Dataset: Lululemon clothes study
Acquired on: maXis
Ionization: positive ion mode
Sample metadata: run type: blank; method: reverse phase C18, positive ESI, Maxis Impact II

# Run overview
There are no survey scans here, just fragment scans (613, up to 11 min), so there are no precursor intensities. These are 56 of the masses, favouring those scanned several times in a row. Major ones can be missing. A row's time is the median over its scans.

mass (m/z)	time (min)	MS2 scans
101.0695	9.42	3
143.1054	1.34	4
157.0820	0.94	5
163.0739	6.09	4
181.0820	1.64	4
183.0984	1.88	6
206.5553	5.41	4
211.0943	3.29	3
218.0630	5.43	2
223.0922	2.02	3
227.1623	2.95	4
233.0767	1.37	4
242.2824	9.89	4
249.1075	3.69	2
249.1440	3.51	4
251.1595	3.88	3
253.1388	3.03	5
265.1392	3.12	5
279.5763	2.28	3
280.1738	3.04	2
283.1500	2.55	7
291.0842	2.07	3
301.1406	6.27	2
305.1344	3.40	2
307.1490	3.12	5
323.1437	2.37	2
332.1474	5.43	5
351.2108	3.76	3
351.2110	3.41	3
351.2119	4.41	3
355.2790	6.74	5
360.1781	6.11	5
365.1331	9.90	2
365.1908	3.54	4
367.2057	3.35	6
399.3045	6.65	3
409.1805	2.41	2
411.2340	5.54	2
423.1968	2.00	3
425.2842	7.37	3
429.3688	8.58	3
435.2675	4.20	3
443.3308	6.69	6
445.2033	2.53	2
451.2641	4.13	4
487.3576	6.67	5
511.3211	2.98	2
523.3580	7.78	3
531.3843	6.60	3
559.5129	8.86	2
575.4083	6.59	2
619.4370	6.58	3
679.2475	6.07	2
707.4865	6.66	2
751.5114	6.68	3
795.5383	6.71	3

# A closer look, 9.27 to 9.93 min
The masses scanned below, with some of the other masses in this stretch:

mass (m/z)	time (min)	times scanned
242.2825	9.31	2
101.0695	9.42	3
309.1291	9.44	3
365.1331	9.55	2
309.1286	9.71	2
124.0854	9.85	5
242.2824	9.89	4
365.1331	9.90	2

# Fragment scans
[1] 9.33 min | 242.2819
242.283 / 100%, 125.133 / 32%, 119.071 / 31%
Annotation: Tentative composition C16H36N+. A better scan would help confirm this.
Annotated peaks: m/z 125.133 C9H17+; m/z 242.283 C16H36N+ (precursor)

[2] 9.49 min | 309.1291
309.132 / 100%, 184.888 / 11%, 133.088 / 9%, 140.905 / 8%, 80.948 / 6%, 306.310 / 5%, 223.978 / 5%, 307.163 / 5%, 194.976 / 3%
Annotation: Tentative composition C14H22NaO6+. Another ion of the same compound would help confirm this.

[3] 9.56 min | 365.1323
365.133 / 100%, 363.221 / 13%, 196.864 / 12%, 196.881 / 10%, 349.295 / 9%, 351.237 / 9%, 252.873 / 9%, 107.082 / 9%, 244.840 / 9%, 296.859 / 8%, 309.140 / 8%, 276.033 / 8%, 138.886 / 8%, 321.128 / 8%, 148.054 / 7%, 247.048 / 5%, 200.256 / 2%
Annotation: Tentative composition C20H22NaO5+. Another ion of the same compound would help confirm this.

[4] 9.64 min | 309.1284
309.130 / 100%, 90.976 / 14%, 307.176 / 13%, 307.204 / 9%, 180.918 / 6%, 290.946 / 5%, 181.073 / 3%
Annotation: Tentative composition C14H22NaO6+. Another ion of the same compound would help confirm this.

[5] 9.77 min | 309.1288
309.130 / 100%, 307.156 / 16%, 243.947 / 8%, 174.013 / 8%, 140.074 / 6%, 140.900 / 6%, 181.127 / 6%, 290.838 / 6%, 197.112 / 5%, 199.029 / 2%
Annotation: Ion formula C14H22NaO6+; adduct and structure open. Another ion of the same compound would help confirm this.

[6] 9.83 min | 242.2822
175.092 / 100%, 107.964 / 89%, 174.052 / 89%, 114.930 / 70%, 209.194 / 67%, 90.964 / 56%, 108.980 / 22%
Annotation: Tentative composition C16H36N+. A better scan would help confirm this.

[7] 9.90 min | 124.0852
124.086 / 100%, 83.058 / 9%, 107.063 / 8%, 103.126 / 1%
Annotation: Ion formula C6H10N3+; adduct and structure open. A better scan would help confirm this.

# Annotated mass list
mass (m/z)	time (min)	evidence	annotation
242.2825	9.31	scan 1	tentatively C16H36N+
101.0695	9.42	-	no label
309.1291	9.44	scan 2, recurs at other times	tentatively C14H22NaO6+ (perhaps background, or a peak's tail)
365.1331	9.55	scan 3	tentatively C20H22NaO5+
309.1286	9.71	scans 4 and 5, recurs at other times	tentatively C14H22NaO6+ (perhaps background, or a peak's tail)
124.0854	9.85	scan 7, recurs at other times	probably C6H10N3+ (perhaps background, or a peak's tail)
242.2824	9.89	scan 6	tentatively C16H36N+
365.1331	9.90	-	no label